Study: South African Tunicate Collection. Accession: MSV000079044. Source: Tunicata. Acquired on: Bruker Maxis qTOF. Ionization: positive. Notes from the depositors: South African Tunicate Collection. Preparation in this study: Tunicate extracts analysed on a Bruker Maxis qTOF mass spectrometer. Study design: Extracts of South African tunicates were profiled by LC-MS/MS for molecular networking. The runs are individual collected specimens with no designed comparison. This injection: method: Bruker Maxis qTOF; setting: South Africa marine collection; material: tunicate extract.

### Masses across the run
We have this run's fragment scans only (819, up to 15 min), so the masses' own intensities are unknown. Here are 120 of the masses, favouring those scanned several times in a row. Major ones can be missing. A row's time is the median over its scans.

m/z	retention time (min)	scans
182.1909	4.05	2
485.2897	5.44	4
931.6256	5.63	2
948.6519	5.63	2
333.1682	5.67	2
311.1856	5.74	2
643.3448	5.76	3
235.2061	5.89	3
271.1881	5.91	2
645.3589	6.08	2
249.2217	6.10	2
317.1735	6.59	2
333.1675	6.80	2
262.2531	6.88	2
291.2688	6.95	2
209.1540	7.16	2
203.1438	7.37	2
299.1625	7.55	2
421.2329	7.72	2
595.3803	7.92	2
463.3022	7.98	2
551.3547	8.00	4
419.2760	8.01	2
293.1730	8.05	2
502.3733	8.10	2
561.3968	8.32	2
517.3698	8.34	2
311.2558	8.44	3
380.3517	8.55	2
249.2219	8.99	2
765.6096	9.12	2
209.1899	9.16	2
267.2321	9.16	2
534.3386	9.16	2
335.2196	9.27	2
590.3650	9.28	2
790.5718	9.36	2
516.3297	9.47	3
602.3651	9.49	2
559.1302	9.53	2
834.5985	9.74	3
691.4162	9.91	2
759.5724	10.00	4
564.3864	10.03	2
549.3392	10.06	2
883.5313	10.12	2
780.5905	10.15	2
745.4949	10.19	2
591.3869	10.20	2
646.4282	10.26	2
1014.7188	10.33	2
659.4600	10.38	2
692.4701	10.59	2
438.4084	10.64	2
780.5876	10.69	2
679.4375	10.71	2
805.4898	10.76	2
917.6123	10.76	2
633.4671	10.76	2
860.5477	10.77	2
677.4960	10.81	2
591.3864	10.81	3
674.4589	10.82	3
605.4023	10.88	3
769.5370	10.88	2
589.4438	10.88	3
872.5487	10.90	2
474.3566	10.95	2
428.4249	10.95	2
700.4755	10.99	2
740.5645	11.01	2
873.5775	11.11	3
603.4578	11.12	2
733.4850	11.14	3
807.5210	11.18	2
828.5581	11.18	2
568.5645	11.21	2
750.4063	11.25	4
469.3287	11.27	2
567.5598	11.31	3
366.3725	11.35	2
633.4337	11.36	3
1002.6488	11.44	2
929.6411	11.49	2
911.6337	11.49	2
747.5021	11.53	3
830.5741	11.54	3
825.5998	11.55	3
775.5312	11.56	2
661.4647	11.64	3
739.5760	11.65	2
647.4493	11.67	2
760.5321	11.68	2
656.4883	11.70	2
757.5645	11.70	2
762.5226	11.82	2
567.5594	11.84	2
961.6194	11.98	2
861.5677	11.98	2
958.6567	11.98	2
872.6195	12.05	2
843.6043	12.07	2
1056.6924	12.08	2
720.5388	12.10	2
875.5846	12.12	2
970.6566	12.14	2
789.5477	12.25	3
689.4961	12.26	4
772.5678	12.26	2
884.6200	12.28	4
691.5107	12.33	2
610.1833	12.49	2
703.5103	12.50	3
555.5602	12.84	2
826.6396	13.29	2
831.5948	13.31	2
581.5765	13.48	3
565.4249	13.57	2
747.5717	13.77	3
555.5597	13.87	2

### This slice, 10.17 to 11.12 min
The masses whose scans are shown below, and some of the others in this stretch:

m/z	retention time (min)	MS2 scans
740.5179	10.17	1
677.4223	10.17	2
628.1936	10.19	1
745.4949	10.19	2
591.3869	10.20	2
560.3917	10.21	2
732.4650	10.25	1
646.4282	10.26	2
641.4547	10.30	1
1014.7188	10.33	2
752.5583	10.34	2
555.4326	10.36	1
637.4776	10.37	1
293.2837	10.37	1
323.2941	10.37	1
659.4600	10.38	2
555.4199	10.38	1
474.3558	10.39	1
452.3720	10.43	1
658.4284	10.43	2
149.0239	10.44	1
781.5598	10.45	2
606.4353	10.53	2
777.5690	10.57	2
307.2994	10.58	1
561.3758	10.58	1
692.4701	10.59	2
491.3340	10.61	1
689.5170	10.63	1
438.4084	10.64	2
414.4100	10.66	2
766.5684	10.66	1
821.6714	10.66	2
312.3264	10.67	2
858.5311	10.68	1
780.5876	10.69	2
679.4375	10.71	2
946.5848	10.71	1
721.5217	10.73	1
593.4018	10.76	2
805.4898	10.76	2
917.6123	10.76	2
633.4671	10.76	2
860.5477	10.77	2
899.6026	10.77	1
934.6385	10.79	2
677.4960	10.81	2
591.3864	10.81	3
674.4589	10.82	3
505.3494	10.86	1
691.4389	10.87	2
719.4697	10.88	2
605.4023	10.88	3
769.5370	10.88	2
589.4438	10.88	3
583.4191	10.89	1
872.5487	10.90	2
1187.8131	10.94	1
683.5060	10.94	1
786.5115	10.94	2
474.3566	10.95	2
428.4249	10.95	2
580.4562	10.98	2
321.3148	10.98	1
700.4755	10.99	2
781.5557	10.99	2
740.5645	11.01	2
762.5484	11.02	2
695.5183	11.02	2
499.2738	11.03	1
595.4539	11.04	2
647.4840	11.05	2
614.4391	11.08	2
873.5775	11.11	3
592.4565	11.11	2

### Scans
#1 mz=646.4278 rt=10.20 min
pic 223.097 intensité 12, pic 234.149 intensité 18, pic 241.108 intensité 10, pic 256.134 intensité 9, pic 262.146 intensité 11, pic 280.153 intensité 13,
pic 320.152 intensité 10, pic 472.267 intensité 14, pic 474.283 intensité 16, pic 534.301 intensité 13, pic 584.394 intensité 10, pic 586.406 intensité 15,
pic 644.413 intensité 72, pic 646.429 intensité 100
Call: Best ion formula, uncertain: C35H61NNaO8+. This scan alone may not settle the call. (p = 0.65).
Fragment ions:
m/z 223.097 C12H15O4+
m/z 241.108 C12H17O5+
m/z 256.134 C16H18NO2+
m/z 262.146 C15H20NO3+
m/z 320.152 C17H22NO5+
m/z 472.267 C25H39NNaO6+
m/z 474.283 C25H41NNaO6+
m/z 534.301 C27H45NNaO8+
m/z 586.406 C33H57NNaO6+
m/z 646.429 precursor

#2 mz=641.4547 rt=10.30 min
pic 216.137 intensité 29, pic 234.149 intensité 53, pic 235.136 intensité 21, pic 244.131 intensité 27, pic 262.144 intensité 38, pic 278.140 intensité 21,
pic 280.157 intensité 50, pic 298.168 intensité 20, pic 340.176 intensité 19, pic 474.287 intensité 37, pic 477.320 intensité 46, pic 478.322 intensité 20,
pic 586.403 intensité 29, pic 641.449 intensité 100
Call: Best ion formula, uncertain: C36H62N2NaO6+. This ion alone may not settle the call. (p = 0.54).
Fragment ions:
m/z 216.137 C12H19NNaO+
m/z 234.149 C14H20NO2+
m/z 244.131 C13H19NNaO2+
m/z 262.144 C15H20NO3+
m/z 278.140 C15H20NO4+
m/z 280.157 C15H22NO4+
m/z 641.449 precursor

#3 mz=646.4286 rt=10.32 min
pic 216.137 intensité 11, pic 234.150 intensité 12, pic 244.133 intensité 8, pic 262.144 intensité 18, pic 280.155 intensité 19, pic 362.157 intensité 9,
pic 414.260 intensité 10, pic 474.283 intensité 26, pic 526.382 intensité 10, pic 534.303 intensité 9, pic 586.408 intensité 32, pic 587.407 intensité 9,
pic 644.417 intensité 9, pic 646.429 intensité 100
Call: Best ion formula, uncertain: C35H61NNaO8+. (p = 0.69).
Fragment ions:
m/z 234.150 C14H20NO2+
m/z 362.157 C17H25NNaO6+
m/z 474.283 C25H41NNaO6+
m/z 534.303 C27H45NNaO8+
m/z 586.408 C33H57NNaO6+
m/z 646.429 precursor

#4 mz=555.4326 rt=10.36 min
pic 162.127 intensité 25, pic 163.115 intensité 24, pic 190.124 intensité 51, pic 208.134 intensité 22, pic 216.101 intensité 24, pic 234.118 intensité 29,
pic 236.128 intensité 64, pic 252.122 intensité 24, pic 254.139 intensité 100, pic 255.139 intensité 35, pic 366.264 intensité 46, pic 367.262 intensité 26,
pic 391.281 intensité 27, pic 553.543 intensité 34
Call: Best ion formula, uncertain: C31H59N2O6+. This ion alone may not settle the call. (p = 0.54).
Fragment ions:
m/z 162.127 C11H16N+
m/z 190.124 C12H16NO+
m/z 208.134 C12H18NO2+
m/z 216.101 C13H14NO2+
m/z 236.128 C13H18NO3+
m/z 252.122 C13H18NO4+
m/z 254.139 C13H20NO4+
m/z 255.139 C17H19O2+
m/z 366.264 C21H36NO4+
m/z 367.262 C20H35N2O4+
m/z 391.281 C19H39N2O6+

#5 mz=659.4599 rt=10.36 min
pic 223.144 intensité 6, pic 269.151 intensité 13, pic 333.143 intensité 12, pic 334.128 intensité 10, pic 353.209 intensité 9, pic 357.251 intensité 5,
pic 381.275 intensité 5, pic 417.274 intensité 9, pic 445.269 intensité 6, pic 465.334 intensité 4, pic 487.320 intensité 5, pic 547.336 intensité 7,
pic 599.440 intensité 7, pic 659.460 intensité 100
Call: C36H64N2NaO7+; most likely C36H64N2O7 as [M+Na]+. No structure assigned. (p = 0.87).
Fragment ions:
m/z 223.144 C12H19N2O2+
m/z 357.251 C20H34N2NaO2+
m/z 445.269 C23H38N2NaO5+
m/z 547.336 C28H48N2NaO7+
m/z 599.440 C34H60N2NaO5+
m/z 659.460 precursor

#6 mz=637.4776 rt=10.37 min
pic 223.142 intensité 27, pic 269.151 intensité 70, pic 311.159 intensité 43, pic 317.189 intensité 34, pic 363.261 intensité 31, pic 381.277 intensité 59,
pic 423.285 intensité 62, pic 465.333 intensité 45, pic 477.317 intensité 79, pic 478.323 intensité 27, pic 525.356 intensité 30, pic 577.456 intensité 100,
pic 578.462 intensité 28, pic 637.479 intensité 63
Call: Appears at about the same time as scan 5, and the two masses fit one molecule, C36H64N2O7, as [M+Na]+ there and [M+H]+ here. So this ion is probably C36H65N2O7+.
Fragment ions:
m/z 269.151 C13H21N2O4+
m/z 311.159 C15H23N2O5+
m/z 317.189 C23H25O+
m/z 381.277 C21H37N2O4+
m/z 423.285 C23H39N2O5+
m/z 465.333 C26H45N2O5+
m/z 525.356 C28H49N2O7+
m/z 577.456 C34H61N2O5+
m/z 637.479 precursor

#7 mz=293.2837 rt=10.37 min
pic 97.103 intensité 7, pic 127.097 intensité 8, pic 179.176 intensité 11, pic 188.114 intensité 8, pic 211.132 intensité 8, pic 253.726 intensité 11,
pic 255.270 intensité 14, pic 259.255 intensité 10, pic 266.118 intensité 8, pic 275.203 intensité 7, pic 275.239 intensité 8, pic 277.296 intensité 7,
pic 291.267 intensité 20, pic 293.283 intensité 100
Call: Best ion formula, uncertain: C20H37O+.

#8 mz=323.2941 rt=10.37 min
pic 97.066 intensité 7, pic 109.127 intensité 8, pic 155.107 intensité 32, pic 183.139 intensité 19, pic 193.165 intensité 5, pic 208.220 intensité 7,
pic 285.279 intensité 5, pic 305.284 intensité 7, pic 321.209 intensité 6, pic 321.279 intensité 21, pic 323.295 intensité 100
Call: Best ion formula, uncertain: C21H39O2+. (p = 0.71).
Possible structures for C21H38O2 [M+H]+ (probability):
3-Hexadecyl-5-methylfuran-2(5H)-one, CCCCCCCCCCCCCCCCC1=CC(C)OC1=O: 0.15
decyl undec-10-ynoate, C#CCCCCCCCCC(=O)OCCCCCCCCCC: 0.05
none of these: 0.80
Fragment ions:
m/z 97.066 C6H9O+
m/z 155.107 C9H15O2+
m/z 183.139 C11H19O2+
m/z 285.279 C18H37O2+
m/z 305.284 C21H37O+
m/z 323.295 precursor

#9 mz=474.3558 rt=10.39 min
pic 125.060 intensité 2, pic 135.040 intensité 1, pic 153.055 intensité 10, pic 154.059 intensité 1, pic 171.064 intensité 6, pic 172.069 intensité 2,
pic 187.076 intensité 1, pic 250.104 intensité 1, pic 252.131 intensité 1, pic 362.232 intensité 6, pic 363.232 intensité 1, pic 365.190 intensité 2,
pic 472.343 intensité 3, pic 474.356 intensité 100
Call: Best ion formula, uncertain: C29H48NO4+. This scan alone may not settle the call. (p = 0.71).
Fragment ions:
m/z 125.060 C7H9O2+
m/z 153.055 C8H9O3+
m/z 171.064 C8H11O4+
m/z 187.076 C12H11O2+
m/z 362.232 C21H32NO4+
m/z 474.356 precursor

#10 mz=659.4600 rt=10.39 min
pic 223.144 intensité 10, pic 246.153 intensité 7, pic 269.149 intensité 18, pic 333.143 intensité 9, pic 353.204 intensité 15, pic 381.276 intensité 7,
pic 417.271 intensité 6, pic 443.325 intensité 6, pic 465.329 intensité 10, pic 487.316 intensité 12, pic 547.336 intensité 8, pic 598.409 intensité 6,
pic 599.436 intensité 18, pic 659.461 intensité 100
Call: C36H64N2NaO7+; most likely C36H64N2O7 as [M+Na]+. No structure assigned. This scan alone may not settle the call. (p = 0.85).
Fragment ions:
m/z 417.271 C22H38N2NaO4+
m/z 465.329 C24H46N2NaO5+
m/z 487.316 C26H44N2NaO5+
m/z 547.336 C28H48N2NaO7+
m/z 598.409 C34H57NNaO6+
m/z 599.436 C34H60N2NaO5+
m/z 659.461 precursor

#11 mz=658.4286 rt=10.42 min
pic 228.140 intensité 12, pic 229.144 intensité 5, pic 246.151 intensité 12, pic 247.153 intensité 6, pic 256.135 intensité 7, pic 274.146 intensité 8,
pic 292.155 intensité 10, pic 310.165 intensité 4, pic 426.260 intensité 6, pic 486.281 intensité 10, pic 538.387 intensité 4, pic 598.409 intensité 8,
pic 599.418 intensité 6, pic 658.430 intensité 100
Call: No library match. Formula candidates: C36H61NNaO8+ 0.13. Mass differences fit C2H4O2 to 598.409.

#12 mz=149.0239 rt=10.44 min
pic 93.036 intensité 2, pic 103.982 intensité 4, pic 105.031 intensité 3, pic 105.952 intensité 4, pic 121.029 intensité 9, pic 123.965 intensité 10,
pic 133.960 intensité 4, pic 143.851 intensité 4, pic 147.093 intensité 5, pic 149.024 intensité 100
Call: Reads as inorganic or metal-containing ion. (p = 0.80)

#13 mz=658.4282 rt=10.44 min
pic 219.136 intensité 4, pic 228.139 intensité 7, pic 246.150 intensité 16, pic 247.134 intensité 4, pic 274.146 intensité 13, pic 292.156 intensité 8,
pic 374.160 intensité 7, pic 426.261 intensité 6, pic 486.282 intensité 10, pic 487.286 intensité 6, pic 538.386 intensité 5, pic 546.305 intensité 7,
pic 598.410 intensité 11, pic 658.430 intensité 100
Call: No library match. Formula candidates: C33H60N3O10+ 0.10. Mass differences fit C2H4O2 to 598.410.

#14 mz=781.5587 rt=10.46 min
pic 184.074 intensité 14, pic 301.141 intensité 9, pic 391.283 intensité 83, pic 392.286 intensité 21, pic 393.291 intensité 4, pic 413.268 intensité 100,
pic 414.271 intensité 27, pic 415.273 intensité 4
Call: The ion is C44H79NO8P+. (p = 0.93) Class: Glycerophospholipids. The selected precursor is its M+1 isotope peak.

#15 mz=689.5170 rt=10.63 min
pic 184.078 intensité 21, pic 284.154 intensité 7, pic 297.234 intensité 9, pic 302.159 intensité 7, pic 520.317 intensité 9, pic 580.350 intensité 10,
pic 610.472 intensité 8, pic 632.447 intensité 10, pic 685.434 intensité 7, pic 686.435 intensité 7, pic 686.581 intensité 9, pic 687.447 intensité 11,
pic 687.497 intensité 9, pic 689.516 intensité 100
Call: Best ion formula, uncertain: C38H74O8P+. This scan alone may not settle the call.

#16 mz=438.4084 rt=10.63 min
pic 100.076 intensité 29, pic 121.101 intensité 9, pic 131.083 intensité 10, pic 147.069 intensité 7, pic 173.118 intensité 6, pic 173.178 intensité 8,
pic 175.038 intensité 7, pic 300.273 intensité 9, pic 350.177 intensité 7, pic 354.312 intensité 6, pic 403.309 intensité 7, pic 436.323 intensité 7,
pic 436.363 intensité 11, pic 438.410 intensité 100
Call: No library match. No formula scored well. Low-mass fragments fit 173.178 C8H21N4+.

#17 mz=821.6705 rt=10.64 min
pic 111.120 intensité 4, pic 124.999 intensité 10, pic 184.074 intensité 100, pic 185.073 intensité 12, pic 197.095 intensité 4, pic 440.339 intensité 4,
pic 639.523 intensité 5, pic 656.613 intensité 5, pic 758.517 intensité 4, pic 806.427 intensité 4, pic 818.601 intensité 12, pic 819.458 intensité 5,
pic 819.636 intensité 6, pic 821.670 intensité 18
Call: C45H94N2O8P+; most likely C45H90NO8P as [M+NH4]+. No structure assigned. (p = 0.75). Class: Glycerophospholipids.
Fragment ions:
m/z 184.074 C5H15NO4P+
m/z 197.095 C7H18O4P+
m/z 440.339 C25H46NO5+
m/z 656.613 C40H83NO3P+
m/z 821.670 precursor

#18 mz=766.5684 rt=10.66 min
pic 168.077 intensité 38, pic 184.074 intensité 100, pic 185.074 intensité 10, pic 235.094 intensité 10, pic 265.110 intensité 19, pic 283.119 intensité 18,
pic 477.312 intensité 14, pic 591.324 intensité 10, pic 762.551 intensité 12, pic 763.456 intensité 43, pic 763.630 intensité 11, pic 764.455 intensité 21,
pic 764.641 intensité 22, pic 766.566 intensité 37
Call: Best ion formula, uncertain: C44H81NO7P+. This scan alone may not settle the call. (p = 0.78).
Fragment ions:
m/z 168.077 C5H15NO3P+
m/z 184.074 C5H15NO4P+
m/z 477.312 C28H46O4P+

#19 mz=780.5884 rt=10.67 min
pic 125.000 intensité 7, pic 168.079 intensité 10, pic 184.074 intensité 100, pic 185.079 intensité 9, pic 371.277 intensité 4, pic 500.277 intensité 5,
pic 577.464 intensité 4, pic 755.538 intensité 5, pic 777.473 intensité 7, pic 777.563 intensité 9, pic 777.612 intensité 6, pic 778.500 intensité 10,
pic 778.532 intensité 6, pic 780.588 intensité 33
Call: Best ion formula, uncertain: C45H83NO7P+. (p = 0.90). Class: Glycerophospholipids.
Fragment ions:
m/z 125.000 C2H6O4P+
m/z 168.079 C5H15NO3P+
m/z 184.074 C5H15NO4P+
m/z 500.277 C25H43NO7P+
m/z 780.588 precursor

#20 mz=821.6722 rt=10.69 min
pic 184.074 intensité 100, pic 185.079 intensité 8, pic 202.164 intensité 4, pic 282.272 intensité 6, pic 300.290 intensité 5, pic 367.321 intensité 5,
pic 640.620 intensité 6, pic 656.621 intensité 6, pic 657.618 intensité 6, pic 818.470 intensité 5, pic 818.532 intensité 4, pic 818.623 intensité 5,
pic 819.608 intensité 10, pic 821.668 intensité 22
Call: C45H94N2O8P+; most likely C45H93N2O8P as [M+H]+. No structure assigned. (p = 0.70). Class: Glycerophospholipids.
Fragment ions:
m/z 184.074 C5H15NO4P+
m/z 300.290 C18H38NO2+
m/z 367.321 C23H43O3+
m/z 656.621 C40H82NO5+
m/z 821.668 precursor

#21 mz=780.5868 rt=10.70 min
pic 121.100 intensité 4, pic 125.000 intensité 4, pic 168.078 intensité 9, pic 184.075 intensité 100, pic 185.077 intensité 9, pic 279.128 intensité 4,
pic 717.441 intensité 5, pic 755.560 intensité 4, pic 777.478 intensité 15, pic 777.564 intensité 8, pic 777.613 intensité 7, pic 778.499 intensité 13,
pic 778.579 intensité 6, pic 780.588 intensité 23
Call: Best ion formula, uncertain: C45H83NO7P+. (p = 0.75). Class: Glycerophospholipids.
Fragment ions:
m/z 125.000 C2H6O4P+
m/z 168.078 C5H15NO3P+
m/z 780.588 precursor

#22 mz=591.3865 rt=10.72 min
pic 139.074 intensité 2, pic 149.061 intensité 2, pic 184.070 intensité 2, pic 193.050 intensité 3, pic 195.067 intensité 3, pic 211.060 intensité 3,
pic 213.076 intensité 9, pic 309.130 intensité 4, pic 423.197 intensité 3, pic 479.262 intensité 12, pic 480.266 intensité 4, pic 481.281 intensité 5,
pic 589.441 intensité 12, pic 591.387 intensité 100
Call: C32H56NaO8+; most likely C32H56O8 as [M+Na]+. No structure assigned. (p = 0.79).
Fragment ions:
m/z 139.074 C6H12NaO2+
m/z 149.061 C9H9O2+
m/z 193.050 C10H9O4+
m/z 195.067 C10H11O4+
m/z 211.060 C10H11O5+
m/z 423.197 C20H32NaO8+
m/z 479.262 C24H40NaO8+
m/z 591.387 precursor

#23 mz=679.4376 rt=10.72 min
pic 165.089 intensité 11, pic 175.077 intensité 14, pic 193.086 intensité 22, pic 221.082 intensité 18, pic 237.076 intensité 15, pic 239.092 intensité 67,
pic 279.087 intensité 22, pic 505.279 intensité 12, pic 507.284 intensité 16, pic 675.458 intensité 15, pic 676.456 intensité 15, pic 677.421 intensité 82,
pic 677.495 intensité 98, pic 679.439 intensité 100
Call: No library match. No formula scored well.

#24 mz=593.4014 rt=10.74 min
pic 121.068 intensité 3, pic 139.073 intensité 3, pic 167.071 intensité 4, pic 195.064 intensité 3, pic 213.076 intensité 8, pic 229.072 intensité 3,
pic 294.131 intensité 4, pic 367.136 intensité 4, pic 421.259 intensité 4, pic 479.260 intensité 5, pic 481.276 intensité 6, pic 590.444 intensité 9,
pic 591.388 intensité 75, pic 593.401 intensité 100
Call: Best ion formula, uncertain: C32H58NaO8+.

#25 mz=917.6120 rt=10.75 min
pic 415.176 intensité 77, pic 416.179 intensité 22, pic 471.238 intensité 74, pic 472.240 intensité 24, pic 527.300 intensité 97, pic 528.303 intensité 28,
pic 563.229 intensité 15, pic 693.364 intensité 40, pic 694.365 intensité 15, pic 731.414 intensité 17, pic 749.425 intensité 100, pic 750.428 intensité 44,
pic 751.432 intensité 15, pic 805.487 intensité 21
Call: [M+H]+ of C56H84O10; best candidate, uncertain: CC(C)(C)c1cc(CCC(=O)OCC(CO)(COC(=O)CCc2cc(C(C)(C)C)c(O)c(C(C)(C)C)c2)COC(=O)CCc2cc(C(C)(C)C)c(O)c(C(C)(C)C)c2)cc(C(C)(C)C)c1O. (p = 0.66).
Possible structures for C56H84O10 [M+H]+ (probability):
CC(C)(C)c1cc(CCC(=O)OCC(CO)(COC(=O)CCc2cc(C(C)(C)C)c(O)c(C(C)(C)C)c2)COC(=O)CCc2cc(C(C)(C)C)c(O)c(C(C)(C)C)c2)cc(C(C)(C)C)c1O: 0.66
none of these: 0.34
Fragment ions:
m/z 415.176 C23H27O7+
m/z 471.238 C27H35O7+
m/z 527.300 C31H43O7+
m/z 563.229 C32H35O9+
m/z 693.364 C40H53O10+
m/z 731.414 C44H59O9+
m/z 749.425 C44H61O10+
m/z 805.487 C48H69O10+

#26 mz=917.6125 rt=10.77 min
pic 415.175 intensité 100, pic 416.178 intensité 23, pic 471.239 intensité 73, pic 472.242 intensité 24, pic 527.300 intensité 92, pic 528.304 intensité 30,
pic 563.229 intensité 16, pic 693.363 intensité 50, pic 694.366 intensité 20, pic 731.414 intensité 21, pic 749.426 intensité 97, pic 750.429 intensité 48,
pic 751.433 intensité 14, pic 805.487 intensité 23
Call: [M+H]+ of C56H84O10; best candidate, uncertain: CC(C)(C)c1cc(CCC(=O)OCC(CO)(COC(=O)CCc2cc(C(C)(C)C)c(O)c(C(C)(C)C)c2)COC(=O)CCc2cc(C(C)(C)C)c(O)c(C(C)(C)C)c2)cc(C(C)(C)C)c1O. (p = 0.66).
Possible structures for C56H84O10 [M+H]+ (probability):
CC(C)(C)c1cc(CCC(=O)OCC(CO)(COC(=O)CCc2cc(C(C)(C)C)c(O)c(C(C)(C)C)c2)COC(=O)CCc2cc(C(C)(C)C)c(O)c(C(C)(C)C)c2)cc(C(C)(C)C)c1O: 0.66
none of these: 0.34
Fragment ions:
m/z 415.175 C23H27O7+
m/z 471.239 C27H35O7+
m/z 527.300 C31H43O7+
m/z 563.229 C32H35O9+
m/z 693.363 C40H53O10+
m/z 731.414 C44H59O9+
m/z 749.426 C44H61O10+
m/z 805.487 C48H69O10+

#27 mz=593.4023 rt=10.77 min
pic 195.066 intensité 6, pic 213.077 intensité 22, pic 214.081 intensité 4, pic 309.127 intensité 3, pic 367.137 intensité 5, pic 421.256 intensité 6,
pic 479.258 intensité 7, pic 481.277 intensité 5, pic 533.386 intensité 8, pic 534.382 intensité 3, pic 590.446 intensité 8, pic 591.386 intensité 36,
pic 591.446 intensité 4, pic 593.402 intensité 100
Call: Best ion formula, uncertain: C32H58NaO8+.

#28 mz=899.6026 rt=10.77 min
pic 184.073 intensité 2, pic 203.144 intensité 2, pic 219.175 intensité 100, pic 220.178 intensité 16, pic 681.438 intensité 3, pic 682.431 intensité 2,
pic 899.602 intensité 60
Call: Best ion formula, uncertain: C56H83O9+. (p = 0.67).
Possible structures for C56H84O10 [M+H-H2O]+ (probability):
CC(C)(C)c1cc(CCC(=O)OCC(CO)(COC(=O)CCc2cc(C(C)(C)C)c(O)c(C(C)(C)C)c2)COC(=O)CCc2cc(C(C)(C)C)c(O)c(C(C)(C)C)c2)cc(C(C)(C)C)c1O: 0.32
none of these: 0.68
Fragment ions:
m/z 219.175 C15H23O+
m/z 899.602 precursor

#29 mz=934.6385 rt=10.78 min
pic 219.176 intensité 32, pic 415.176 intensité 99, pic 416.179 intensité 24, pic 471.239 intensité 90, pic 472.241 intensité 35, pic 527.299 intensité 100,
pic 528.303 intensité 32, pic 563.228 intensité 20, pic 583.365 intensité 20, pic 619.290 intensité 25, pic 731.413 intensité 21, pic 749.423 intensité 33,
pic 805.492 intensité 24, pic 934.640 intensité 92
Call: Comes out with scan 25, and the two masses fit one molecule, C56H84O10, as [M+H]+ there and [M+NH4]+ here. Tentatively CC(C)(C)c1cc(CCC(=O)OCC(CO)(COC(=O)CCc2cc(C(C)(C)C)c(O)c(C(C)(C)C)c2)COC(=O)CCc2cc(C(C)(C)C)c(O)c(C(C)(C)C)c2)cc(C(C)(C)C)c1O or a related isomer (C56H84O10, [M+NH4]+). This ion alone may not settle the call. (p = 0.50).
Fragment ions:
m/z 219.176 C15H23O+
m/z 415.176 C23H27O7+
m/z 471.239 C27H35O7+
m/z 527.299 C31H43O7+
m/z 583.365 C35H51O7+
m/z 749.423 C44H61O10+
m/z 805.492 C48H69O10+
m/z 934.640 precursor

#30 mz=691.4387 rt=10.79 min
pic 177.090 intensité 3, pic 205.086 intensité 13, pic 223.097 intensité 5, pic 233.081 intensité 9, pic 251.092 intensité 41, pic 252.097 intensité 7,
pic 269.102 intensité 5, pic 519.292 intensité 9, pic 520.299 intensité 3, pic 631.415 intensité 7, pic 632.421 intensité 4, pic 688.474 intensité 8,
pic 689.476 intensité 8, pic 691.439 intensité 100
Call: Best ion formula, uncertain: C37H64NaO10+. (p = 0.59).
Fragment ions:
m/z 205.086 C12H13O3+
m/z 223.097 C12H15O4+
m/z 251.092 C13H15O5+
m/z 519.292 C27H44NaO8+
m/z 631.415 C35H60NaO8+
m/z 691.439 precursor

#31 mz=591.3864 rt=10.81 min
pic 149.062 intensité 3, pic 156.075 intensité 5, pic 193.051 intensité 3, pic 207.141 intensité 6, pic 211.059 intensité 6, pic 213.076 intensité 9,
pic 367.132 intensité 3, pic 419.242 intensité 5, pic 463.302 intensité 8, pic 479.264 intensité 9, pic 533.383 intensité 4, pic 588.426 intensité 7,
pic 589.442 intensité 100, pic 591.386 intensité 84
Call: Best ion formula, uncertain: C32H56NaO8+.

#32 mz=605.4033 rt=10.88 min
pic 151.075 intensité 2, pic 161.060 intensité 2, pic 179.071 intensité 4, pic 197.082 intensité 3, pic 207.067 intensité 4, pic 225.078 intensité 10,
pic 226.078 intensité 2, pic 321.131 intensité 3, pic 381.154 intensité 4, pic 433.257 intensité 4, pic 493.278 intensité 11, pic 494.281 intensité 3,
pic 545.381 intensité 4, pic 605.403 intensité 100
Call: C33H58NaO8+; most likely C33H58O8 as [M+Na]+. No structure assigned. (p = 0.79).
Fragment ions:
m/z 151.075 C9H11O2+
m/z 161.060 C10H9O2+
m/z 179.071 C10H11O3+
m/z 197.082 C10H13O4+
m/z 207.067 C11H11O4+
m/z 225.078 C11H13O5+
m/z 321.131 C15H22NaO6+
m/z 381.154 C17H26NaO8+
m/z 433.257 C23H38NaO6+
m/z 493.278 C25H42NaO8+
m/z 545.381 C31H54NaO6+
m/z 605.403 precursor

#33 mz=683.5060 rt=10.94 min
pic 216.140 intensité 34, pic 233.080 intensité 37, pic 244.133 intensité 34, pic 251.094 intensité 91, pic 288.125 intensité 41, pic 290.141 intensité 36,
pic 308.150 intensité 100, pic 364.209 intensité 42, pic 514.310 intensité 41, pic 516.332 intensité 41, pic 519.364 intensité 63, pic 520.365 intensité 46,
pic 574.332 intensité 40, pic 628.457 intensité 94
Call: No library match. No formula scored well.

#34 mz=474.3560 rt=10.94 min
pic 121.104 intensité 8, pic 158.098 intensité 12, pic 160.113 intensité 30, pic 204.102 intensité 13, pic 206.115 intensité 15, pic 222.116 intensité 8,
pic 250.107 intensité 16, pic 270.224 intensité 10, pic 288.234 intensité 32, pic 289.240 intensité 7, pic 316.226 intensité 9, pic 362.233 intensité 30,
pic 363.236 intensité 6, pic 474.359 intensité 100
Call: Best ion formula, uncertain: C29H48NO4+. (p = 0.81). Class: Piperidines.
Fragment ions:
m/z 158.098 C11H12N+
m/z 160.113 C11H14N+
m/z 204.102 C12H14NO2+
m/z 250.107 C13H16NO4+
m/z 288.234 C19H30NO+
m/z 316.226 C20H30NO2+
m/z 362.233 C21H32NO4+
m/z 474.359 precursor

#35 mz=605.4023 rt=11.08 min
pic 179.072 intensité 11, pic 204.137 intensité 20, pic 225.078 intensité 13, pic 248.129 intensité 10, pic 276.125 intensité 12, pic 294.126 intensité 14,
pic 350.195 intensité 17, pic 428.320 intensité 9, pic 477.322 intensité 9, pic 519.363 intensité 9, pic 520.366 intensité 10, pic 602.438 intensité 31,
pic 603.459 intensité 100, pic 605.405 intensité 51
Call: Best ion formula, uncertain: C33H58NaO8+. This scan alone may not settle the call. Much of the strong signal is not assigned to this ion.

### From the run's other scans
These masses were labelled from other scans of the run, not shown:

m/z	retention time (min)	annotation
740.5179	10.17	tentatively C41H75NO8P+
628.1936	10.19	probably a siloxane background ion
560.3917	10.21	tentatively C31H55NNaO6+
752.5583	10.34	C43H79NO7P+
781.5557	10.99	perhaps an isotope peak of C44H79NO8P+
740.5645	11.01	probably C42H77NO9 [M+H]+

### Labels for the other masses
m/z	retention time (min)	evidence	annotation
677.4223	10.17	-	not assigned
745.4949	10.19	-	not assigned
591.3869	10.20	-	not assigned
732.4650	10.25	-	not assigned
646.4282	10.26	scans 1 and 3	tentatively C35H61NNaO8+
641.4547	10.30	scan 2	tentatively C36H62N2NaO6+
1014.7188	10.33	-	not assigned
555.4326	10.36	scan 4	tentatively C31H59N2O6+
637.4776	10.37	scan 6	probably C36H64N2O7 [M+H]+
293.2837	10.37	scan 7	tentatively C20H37O+
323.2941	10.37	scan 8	tentatively C21H39O2+
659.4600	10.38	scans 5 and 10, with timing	probably [M+Na]+ of the molecule that gives 637.4776 (C36H64N2O7)
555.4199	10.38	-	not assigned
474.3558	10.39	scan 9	tentatively C29H48NO4+
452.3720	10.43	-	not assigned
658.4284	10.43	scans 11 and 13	not assigned
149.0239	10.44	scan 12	probably an inorganic or metal-containing ion
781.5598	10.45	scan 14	perhaps an isotope peak of C44H79NO8P+
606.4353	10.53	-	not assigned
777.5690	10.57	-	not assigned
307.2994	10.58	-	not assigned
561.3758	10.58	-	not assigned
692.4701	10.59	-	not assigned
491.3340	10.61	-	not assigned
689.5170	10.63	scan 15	tentatively C38H74O8P+
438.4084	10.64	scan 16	not assigned
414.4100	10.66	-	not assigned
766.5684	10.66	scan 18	tentatively C44H81NO7P+
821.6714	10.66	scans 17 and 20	probably C45H90NO8P [M+NH4]+
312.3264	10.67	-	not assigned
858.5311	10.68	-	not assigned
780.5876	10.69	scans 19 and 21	tentatively C45H83NO7P+
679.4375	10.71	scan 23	not assigned
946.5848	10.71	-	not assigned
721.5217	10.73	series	likely an ethoxylated polymer, in a series 44.026 Da apart in neutral mass
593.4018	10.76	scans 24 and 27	tentatively C32H58NaO8+
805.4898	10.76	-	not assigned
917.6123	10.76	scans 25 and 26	tentatively CC(C)(C)c1cc(CCC(=O)OCC(CO)(COC(=O)CCc2cc(C(C)(C)C)c(O)c(C(C)(C)C)c2)COC(=O)CCc2cc(C(C)(C)C)c(O)c(C(C)(C)C)c2)cc(C(C)(C)C)c1O, C56H84O10 [M+H]+, usually a lab contaminant
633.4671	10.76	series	likely an ethoxylated polymer, in a series 44.026 Da apart in neutral mass
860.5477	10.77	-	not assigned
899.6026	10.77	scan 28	tentatively C56H83O9+
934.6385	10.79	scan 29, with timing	probably [M+NH4]+ of the molecule that gives 917.6123 (C56H84O10), usually a lab contaminant
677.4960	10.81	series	likely an ethoxylated polymer, in a series 44.026 Da apart in neutral mass
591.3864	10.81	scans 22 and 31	probably C32H56O8 [M+Na]+
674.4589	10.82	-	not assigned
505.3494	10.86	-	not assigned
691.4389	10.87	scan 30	tentatively C37H64NaO10+
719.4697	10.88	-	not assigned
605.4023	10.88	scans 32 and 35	probably C33H58O8 [M+Na]+
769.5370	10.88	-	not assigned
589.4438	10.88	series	likely an ethoxylated polymer, in a series 44.026 Da apart in neutral mass
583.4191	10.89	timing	probably [M+H]+ of the molecule that gives 605.4023 (C33H58O8)
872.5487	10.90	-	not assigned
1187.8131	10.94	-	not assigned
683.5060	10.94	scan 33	not assigned
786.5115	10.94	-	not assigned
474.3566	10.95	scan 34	tentatively C29H48NO4+
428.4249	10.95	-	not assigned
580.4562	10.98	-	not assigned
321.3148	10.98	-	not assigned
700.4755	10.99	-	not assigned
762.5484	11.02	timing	probably [M+Na]+ of the molecule that gives 740.5645 (C42H77NO9)
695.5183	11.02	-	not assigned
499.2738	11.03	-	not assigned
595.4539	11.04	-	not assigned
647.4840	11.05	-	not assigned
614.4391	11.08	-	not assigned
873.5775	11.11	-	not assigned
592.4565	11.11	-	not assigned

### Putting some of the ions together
- At 10.37 min, 2 masses probably come from one molecule, C36H64N2O7: 637.4776 [M+H]+ and 659.4600 [M+Na]+.
- At 10.76 min, 2 masses probably come from one molecule, tentatively CC(C)(C)c1cc(CCC(=O)OCC(CO)(COC(=O)CCc2cc(C(C)(C)C)c(O)c(C(C)(C)C)c2)COC(=O)CCc2cc(C(C)(C)C)c(O)c(C(C)(C)C)c2)cc(C(C)(C)C)c1O (C56H84O10), usually a lab contaminant: 917.6123 [M+H]+ and 934.6385 [M+NH4]+.
- At 10.88 min, 2 masses probably come from one molecule, C33H58O8: 605.4023 [M+Na]+ and 583.4191 [M+H]+.
- At 11.01 min, 2 masses probably come from one molecule, C42H77NO9: 740.5645 [M+H]+ and 762.5484 [M+Na]+.